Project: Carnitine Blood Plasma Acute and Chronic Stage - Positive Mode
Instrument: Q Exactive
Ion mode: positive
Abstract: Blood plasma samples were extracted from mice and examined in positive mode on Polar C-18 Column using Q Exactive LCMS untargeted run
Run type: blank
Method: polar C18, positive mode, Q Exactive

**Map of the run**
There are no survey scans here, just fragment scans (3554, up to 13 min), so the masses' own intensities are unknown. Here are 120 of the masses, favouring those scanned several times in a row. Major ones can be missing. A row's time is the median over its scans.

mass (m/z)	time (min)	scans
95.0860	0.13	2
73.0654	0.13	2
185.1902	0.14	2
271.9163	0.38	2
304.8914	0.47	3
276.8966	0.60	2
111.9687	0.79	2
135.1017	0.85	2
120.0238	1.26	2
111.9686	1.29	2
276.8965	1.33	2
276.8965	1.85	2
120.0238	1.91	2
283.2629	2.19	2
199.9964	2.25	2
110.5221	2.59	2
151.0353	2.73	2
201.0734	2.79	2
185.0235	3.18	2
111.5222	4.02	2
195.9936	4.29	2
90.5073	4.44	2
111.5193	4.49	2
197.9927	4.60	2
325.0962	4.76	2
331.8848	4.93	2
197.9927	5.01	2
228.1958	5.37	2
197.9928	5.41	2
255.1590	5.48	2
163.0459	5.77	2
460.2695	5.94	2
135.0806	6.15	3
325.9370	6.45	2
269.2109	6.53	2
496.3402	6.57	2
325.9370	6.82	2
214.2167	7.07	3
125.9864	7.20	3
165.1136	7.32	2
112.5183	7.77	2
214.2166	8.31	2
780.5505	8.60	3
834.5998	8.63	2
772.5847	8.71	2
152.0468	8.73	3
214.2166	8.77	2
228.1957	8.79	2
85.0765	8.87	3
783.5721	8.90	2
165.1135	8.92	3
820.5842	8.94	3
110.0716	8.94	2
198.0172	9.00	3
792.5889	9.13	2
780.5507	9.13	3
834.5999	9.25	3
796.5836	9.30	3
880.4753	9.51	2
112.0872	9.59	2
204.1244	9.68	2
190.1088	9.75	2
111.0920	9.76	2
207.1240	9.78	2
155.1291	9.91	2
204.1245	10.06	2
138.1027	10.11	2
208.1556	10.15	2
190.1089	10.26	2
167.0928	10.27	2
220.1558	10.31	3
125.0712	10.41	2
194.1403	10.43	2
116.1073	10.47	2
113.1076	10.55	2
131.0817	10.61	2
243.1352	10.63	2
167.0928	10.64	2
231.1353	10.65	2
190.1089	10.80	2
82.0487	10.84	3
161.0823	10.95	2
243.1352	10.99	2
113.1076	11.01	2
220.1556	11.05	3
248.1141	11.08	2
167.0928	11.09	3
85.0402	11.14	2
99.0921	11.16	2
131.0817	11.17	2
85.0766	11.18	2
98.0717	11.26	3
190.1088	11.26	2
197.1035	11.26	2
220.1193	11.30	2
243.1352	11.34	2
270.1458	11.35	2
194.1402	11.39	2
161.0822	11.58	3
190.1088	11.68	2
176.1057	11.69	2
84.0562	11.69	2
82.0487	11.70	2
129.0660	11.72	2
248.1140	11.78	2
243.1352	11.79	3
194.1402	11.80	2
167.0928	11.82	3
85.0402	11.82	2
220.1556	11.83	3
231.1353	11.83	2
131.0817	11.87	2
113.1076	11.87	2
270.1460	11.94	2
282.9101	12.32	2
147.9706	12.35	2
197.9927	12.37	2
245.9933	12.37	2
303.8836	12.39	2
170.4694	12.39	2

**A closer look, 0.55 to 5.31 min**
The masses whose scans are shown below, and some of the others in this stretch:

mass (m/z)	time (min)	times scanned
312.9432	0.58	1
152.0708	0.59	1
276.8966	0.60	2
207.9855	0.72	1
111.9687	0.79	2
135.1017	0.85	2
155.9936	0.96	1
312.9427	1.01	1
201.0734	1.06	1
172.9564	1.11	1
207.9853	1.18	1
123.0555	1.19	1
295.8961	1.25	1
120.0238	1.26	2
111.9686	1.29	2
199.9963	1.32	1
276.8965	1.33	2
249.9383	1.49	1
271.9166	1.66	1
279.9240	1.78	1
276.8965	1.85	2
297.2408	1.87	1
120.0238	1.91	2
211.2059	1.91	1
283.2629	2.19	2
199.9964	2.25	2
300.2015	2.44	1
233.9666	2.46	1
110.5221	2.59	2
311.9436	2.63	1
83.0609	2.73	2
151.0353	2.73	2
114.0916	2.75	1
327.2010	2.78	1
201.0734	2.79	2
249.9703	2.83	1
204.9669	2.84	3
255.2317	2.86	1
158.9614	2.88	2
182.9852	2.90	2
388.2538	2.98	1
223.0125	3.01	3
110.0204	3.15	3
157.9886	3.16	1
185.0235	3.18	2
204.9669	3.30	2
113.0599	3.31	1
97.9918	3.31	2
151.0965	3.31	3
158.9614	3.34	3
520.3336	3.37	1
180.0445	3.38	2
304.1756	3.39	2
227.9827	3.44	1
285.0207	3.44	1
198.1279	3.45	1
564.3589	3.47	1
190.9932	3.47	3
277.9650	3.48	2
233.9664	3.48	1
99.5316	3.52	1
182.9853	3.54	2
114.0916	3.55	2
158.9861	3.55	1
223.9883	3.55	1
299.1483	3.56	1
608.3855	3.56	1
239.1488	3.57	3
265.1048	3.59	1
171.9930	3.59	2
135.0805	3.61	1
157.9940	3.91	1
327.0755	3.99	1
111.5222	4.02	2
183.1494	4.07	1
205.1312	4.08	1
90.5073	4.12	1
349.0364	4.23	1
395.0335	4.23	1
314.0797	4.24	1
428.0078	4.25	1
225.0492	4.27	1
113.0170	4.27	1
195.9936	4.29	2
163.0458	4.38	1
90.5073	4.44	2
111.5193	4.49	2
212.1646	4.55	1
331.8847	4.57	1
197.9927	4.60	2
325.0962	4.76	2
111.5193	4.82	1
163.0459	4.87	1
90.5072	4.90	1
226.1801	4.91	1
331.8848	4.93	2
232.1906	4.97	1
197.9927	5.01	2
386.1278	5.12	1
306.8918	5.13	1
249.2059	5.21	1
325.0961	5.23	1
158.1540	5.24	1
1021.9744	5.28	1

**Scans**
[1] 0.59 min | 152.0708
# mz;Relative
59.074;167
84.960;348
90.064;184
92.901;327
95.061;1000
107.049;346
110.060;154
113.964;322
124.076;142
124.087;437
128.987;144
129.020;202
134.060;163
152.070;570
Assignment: Best ion formula, uncertain: C8H10NO2+.

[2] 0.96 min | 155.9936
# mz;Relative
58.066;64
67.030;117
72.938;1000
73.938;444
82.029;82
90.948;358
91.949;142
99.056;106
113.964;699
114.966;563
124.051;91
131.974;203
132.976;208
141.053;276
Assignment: Likely inorganic or metal-containing ion.

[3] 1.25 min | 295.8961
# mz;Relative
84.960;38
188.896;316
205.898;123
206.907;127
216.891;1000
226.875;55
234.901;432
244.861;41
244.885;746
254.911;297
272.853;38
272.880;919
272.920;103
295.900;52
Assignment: Likely inorganic or metal-containing ion.

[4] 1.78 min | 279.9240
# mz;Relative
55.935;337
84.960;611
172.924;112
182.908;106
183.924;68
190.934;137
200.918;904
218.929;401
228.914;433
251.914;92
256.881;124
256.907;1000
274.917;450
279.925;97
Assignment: Likely inorganic or metal-containing ion.

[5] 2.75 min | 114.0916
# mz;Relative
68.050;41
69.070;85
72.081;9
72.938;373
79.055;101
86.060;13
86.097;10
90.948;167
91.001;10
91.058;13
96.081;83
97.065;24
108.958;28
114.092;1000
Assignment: C6H12NO+; most likely C6H11NO as [M+H]+. No structure assigned.

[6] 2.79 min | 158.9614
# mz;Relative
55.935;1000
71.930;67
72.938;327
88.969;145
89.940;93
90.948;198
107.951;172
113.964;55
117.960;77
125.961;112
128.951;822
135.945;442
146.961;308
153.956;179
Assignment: Likely salt cluster ion.

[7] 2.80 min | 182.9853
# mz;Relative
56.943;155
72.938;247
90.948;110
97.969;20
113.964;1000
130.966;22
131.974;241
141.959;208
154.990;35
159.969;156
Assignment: Likely inorganic or metal-containing ion.

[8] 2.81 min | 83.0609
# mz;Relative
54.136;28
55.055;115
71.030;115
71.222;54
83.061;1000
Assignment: Composition C4H7N2+; not identified further. This scan alone may not settle the call.

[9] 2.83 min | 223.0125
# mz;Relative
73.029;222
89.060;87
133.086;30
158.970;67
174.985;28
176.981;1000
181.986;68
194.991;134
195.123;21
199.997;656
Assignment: By mass alone: 73.029 C3H5O2+. No confident formula. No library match.

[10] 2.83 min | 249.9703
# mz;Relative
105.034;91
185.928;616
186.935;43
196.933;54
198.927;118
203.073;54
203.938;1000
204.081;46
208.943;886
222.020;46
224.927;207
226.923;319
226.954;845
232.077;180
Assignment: Likely inorganic or metal-containing ion.

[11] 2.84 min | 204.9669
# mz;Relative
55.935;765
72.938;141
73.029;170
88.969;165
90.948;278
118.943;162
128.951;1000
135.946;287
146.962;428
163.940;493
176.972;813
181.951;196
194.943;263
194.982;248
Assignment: Likely inorganic or metal-containing ion.

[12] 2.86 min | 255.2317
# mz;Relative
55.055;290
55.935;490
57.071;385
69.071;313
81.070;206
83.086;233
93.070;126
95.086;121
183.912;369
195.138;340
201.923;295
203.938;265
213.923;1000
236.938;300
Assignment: Composition C16H31O2+; not identified further. Some main peaks are unassigned, so the spectrum may be mixed.

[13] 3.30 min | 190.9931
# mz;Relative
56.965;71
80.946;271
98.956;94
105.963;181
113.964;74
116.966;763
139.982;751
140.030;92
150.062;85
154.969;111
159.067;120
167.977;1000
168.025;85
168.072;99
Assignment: Likely inorganic or metal-containing ion.

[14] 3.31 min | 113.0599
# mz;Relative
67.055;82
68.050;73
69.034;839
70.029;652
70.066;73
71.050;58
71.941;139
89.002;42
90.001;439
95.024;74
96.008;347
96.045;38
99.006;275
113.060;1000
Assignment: Composition C6H9O2+; not identified further.

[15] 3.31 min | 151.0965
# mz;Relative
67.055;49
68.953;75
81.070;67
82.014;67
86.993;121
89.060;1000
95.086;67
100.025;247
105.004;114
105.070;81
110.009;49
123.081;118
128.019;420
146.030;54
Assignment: Likely Triethylene glycol, OCCOCCOCCO (C6H14O4, [M+H]+). Some main peaks are unassigned, so the spectrum may be mixed.

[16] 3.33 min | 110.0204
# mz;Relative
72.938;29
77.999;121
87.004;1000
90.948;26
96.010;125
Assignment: Likely inorganic or metal-containing ion.

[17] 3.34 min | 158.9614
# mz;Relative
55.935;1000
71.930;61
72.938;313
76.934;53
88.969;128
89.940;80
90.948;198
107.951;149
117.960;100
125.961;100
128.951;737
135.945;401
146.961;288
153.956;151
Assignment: Likely salt cluster ion.

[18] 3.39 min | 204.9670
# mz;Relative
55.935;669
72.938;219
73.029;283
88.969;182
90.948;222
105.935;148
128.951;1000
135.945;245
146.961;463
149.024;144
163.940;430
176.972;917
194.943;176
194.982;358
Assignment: Likely inorganic or metal-containing ion.

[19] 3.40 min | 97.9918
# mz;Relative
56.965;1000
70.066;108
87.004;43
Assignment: Likely inorganic or metal-containing ion. This scan alone may not settle the call.

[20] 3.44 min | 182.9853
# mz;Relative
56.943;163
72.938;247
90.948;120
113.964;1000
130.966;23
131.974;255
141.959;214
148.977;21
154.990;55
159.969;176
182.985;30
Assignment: Likely inorganic or metal-containing ion.

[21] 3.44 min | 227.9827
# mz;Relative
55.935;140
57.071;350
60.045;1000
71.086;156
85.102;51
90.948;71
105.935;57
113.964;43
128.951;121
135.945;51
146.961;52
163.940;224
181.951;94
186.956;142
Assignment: By mass alone: 60.045 C2H6NO+. No confident formula. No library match.

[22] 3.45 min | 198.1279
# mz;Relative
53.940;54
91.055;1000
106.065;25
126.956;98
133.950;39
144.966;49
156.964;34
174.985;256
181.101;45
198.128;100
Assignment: Composition C14H16N+; not identified further. Class: Benzene and substituted derivatives. This scan alone may not settle the call.
Fragment ions:
198.128 = C14H16N+ precursor
181.101 = C14H13+ loss of NH3
91.055 = C7H7+ loss of C7H9N

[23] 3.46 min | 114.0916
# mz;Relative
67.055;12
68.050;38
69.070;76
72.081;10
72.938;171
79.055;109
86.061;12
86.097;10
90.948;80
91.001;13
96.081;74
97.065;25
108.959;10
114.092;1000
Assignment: C6H12NO+; most likely C6H11NO as [M+H]+. No structure assigned.
Fragment ions:
114.092 = C6H12NO+ precursor
97.065 = C6H9O+ loss of NH3
96.081 = C6H10N+ loss of H2O
86.097 = C5H12N+ loss of CO
86.061 = C4H8NO+ loss of C2H4
79.055 = C6H7+ loss of H2O + NH3
72.081 = C4H10N+ loss of C2H2O
69.070 = C5H9+ loss of CH3NO
68.050 = C4H6N+ loss of C2H6O
67.055 = C5H7+ loss of CH5NO
Chance of each structure:
Caprolactam, OC1=NCCCCC1 as [M+H]+ 0.12
Aminocaproic acid, NCCCCCC(=O)O as [M+H-H2O]+ 0.04
Leucine, CC(C)CC(N)C(=O)O as [M+H-H2O]+ 0.04
3-iminohexan-2-one, CCCC(=N)C(C)=O as [M+H]+ 0.03
not listed 0.77

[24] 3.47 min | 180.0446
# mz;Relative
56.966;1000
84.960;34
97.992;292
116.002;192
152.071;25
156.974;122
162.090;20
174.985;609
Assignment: Reads as calcium adduct ion (CaC6H10N3O+).

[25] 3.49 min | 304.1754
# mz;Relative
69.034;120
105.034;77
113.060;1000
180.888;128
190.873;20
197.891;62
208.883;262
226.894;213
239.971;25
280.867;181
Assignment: Likely C=C(C)C(=O)OCCOCCOCCOC(=O)C(=C)C (C14H22O6, [M+NH4]+).
Fragment ions:
113.060 = C6H9O2+ (piece *CCOC(=O)C(=C)C)
105.034 = C7H5O+
69.034 = C4H5O+ (piece *C(=O)C(=C)C)
Chance of each structure for C14H22O6 [M+NH4]+:
C=C(C)C(=O)OCCOCCOCCOC(=O)C(=C)C 0.74
not listed 0.26

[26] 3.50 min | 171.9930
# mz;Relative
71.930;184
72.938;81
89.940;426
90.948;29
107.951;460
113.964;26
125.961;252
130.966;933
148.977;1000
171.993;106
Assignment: Likely inorganic or metal-containing ion.

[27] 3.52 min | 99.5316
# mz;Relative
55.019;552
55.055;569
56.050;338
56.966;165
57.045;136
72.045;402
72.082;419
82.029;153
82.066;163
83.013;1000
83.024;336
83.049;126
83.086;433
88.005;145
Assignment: No confident formula. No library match.

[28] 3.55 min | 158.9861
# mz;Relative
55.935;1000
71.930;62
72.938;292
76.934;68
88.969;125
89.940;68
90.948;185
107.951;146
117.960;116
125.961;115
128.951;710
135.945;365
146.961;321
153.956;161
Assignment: Likely inorganic or metal-containing ion.

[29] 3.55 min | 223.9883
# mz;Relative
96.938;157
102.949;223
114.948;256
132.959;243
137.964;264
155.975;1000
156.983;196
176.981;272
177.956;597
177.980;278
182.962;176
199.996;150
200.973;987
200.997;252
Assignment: Likely inorganic or metal-containing ion.

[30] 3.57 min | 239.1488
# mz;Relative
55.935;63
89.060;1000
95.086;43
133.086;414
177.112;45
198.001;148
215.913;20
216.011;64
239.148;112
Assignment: Likely pentaethylene glycol, OCCOCCOCCOCCOCCO (C10H22O6, [M+H]+).
Fragment ions:
239.148 = C10H23O6+ precursor
177.112 = C8H17O4+ (piece *CCOCCOCCOCCO)
133.086 = C6H13O3+ (piece *CCOCCOCCO)
95.086 = C7H11+
89.060 = C4H9O2+ (piece *CCOCCO)
Chance of each structure for C10H22O6 [M+H]+:
pentaethylene glycol, OCCOCCOCCOCCOCCO 0.80
not listed 0.20

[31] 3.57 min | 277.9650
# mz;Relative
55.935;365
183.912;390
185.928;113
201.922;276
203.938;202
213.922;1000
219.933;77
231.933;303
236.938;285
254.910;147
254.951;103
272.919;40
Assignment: Likely inorganic or metal-containing ion.

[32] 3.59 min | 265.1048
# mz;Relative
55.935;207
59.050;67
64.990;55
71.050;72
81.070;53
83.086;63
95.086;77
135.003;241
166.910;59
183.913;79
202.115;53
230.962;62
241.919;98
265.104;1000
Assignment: By mass alone: 95.086 C7H11+, 83.086 C6H11+, 81.070 C6H9+, 71.050 C4H7O+, 59.050 C3H7O+. No confident formula. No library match.

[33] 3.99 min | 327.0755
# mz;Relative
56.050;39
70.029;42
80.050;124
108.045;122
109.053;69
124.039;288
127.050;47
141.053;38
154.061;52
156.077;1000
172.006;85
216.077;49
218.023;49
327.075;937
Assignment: C12H15N4O5S+; most likely C12H14N4O5S as [M+H]+. No structure assigned. Class: Benzene and substituted derivatives.
Fragment ions:
327.075 = C12H15N4O5S+ precursor
218.023 = C6H8N3O4S+ loss of C6H7NO
216.077 = C11H10N3O2+ loss of CH5NO3S
172.006 = C6H6NO3S+ loss of C6H9N3O2
156.077 = C6H10N3O2+ loss of C6H5NO3S
154.061 = C6H8N3O2+ loss of C6H7NO3S
127.050 = C5H7N2O2+
124.039 = C6H6NO2+
108.045 = C6H6NO+
80.050 = C5H6N+
70.029 = C3H4NO+
Chance of each structure for C12H14N4O5S [M+H]+:
COc1cc(NS(=O)(=O)c2ccc(N)c(O)c2)nc(OC)n1 (in silico) 0.09
COc1cc(OC)nc(NS(=O)(=O)c2ccc(N)c(O)c2)n1 (in silico) 0.03
COc1cc(NS(=O)(=O)c2ccc(N)cc2O)nc(OC)n1 (in silico) 0.03
not listed 0.85

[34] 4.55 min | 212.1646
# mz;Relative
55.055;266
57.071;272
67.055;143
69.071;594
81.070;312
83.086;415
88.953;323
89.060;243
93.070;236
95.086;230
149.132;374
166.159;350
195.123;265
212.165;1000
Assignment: Composition C12H22NO2+; not identified further.
Fragment ions:
212.165 = C12H22NO2+ precursor
166.159 = C11H20N+ loss of CH2O2
149.132 = C11H17+ loss of CH5NO2
95.086 = C7H11+ loss of C5H11NO2
93.070 = C7H9+ loss of C5H13NO2
83.086 = C6H11+ loss of C6H11NO2
81.070 = C6H9+ loss of C6H13NO2
69.071 = C5H9+ loss of C7H13NO2
67.055 = C5H7+ loss of C7H15NO2
57.071 = C4H9+ loss of C8H13NO2
55.055 = C4H7+ loss of C8H15NO2

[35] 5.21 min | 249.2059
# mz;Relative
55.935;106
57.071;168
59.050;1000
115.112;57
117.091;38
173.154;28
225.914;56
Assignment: C13H29O4+; most likely C13H28O4 as [M+H]+. No structure assigned.
Fragment ions:
115.112 = C7H15O+ loss of C6H14O3
59.050 = C3H7O+ loss of C10H22O3
57.071 = C4H9+ loss of C9H20O4
Chance of each structure for C13H28O4 [M+H]+:
Tri(propylene glycol) butyl ether, CCCCOCC(C)OCC(C)OCC(C)O 0.11
2-[2-(2-butoxypropoxy)propoxy]propan-1-ol, CCCCOC(C)COC(C)COC(C)CO 0.04
3-[3-(3-butoxypropoxy)propoxy]propan-1-ol, CCCCOCCCOCCCOCCCO 0.03
not listed 0.82

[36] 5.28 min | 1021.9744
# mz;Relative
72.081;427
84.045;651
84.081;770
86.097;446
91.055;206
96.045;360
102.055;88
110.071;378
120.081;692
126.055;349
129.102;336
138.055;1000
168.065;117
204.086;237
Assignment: By mass alone: 120.081 C8H10N+, 110.071 C5H8N3+, 102.055 C4H8NO2+, 91.055 C7H7+, 86.097 C5H12N+, 84.081 C5H10N+, 84.045 C4H6NO+, 72.081 C4H10N+. No confident formula. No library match.

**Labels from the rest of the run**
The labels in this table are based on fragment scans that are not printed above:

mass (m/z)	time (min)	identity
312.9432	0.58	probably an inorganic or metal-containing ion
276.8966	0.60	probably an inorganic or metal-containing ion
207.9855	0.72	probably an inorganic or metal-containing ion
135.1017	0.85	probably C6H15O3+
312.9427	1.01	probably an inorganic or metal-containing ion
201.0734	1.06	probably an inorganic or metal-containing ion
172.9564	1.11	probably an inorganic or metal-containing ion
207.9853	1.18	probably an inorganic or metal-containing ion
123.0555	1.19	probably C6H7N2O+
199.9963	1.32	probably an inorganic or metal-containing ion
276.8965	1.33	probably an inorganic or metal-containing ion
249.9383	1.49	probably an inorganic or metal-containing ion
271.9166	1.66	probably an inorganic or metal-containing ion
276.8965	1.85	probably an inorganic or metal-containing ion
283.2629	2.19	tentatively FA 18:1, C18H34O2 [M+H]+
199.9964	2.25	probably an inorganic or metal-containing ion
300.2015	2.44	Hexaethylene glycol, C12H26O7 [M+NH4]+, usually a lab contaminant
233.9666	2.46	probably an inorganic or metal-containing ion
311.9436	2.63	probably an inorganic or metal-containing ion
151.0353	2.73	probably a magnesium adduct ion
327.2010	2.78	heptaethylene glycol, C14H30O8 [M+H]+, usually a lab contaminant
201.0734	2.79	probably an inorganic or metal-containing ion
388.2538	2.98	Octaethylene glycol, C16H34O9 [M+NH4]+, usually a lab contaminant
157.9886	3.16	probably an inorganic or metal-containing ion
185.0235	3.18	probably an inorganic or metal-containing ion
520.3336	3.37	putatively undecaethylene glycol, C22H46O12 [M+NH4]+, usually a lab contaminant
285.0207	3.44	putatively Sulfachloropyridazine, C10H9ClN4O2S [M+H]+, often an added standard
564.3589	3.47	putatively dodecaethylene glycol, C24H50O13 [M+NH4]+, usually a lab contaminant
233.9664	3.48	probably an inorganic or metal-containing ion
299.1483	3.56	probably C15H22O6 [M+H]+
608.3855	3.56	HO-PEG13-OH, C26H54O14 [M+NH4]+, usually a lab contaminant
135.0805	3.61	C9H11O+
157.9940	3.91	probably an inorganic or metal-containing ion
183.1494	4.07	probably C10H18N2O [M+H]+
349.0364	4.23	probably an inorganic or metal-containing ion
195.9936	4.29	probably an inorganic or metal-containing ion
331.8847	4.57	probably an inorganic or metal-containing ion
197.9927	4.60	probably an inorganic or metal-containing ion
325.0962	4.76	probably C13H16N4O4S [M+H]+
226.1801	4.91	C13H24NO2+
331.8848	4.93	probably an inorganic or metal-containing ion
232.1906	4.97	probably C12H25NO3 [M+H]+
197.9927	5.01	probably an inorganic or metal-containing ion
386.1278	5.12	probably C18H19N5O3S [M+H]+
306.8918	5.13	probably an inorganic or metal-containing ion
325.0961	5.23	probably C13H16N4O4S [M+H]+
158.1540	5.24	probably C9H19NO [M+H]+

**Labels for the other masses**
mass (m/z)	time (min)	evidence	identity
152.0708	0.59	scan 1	tentatively C8H10NO2+
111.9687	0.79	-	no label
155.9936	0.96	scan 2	probably an inorganic or metal-containing ion
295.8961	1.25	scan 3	probably an inorganic or metal-containing ion
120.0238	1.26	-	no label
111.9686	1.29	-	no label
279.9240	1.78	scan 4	probably an inorganic or metal-containing ion
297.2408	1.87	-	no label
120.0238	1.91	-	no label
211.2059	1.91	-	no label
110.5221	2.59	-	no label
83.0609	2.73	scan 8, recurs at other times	probably C4H7N2+ (perhaps background, or a peak's tail)
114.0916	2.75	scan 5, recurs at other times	probably C6H11NO [M+H]+ (perhaps background, or a peak's tail)
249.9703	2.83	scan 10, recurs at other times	probably an inorganic or metal-containing ion (perhaps background, or a peak's tail)
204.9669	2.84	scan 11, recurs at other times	probably an inorganic or metal-containing ion (perhaps background, or a peak's tail)
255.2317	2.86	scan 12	probably C16H31O2+ (the spectrum may be mixed)
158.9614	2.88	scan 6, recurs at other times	probably a salt cluster ion (perhaps background, or a peak's tail)
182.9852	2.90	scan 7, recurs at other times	probably an inorganic or metal-containing ion (perhaps background, or a peak's tail)
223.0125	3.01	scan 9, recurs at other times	no label (perhaps background, or a peak's tail)
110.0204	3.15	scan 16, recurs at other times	probably an inorganic or metal-containing ion (perhaps background, or a peak's tail)
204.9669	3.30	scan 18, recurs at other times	probably an inorganic or metal-containing ion (perhaps background, or a peak's tail)
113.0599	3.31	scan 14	probably C6H9O2+
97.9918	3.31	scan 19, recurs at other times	probably an inorganic or metal-containing ion (perhaps background, or a peak's tail)
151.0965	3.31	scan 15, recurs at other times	likely Triethylene glycol, C6H14O4 [M+H]+ (the spectrum may be mixed), usually a lab contaminant (perhaps background, or a peak's tail)
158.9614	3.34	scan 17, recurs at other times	probably a salt cluster ion (perhaps background, or a peak's tail)
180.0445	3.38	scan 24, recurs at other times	probably a calcium adduct ion (perhaps background, or a peak's tail)
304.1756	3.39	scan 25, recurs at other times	likely C=C(C)C(=O)OCCOCCOCCOC(=O)C(=C)C, C14H22O6 [M+NH4]+, usually a lab contaminant (perhaps background, or a peak's tail)
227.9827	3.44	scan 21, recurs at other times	no label (perhaps background, or a peak's tail)
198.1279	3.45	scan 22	probably C14H16N+
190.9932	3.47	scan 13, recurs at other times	probably an inorganic or metal-containing ion (perhaps background, or a peak's tail)
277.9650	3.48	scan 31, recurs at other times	probably an inorganic or metal-containing ion (perhaps background, or a peak's tail)
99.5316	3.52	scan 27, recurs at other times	no label (perhaps background, or a peak's tail)
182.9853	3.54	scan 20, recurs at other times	probably an inorganic or metal-containing ion (perhaps background, or a peak's tail)
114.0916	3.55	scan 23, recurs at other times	probably C6H11NO [M+H]+ (perhaps background, or a peak's tail)
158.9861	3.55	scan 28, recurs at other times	probably an inorganic or metal-containing ion (perhaps background, or a peak's tail)
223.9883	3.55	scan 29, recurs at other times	probably an inorganic or metal-containing ion (perhaps background, or a peak's tail)
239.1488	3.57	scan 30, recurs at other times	likely pentaethylene glycol, C10H22O6 [M+H]+, usually a lab contaminant (perhaps background, or a peak's tail)
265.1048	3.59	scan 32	no label
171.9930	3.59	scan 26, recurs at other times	probably an inorganic or metal-containing ion (perhaps background, or a peak's tail)
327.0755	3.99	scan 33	probably C12H14N4O5S [M+H]+
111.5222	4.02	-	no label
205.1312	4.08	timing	probably [M+Na]+ of the molecule that gives 183.1494 (C10H18N2O)
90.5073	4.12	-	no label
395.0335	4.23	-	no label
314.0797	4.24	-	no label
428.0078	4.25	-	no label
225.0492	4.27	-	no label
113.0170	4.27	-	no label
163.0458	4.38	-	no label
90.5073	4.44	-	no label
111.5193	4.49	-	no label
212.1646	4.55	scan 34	C12H22NO2+
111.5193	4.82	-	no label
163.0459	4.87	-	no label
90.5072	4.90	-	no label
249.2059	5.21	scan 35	probably C13H28O4 [M+H]+
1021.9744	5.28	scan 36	no label

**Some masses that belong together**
- At 4.07 min, 2 masses probably come from one molecule, C10H18N2O: 183.1494 [M+H]+ and 205.1312 [M+Na]+.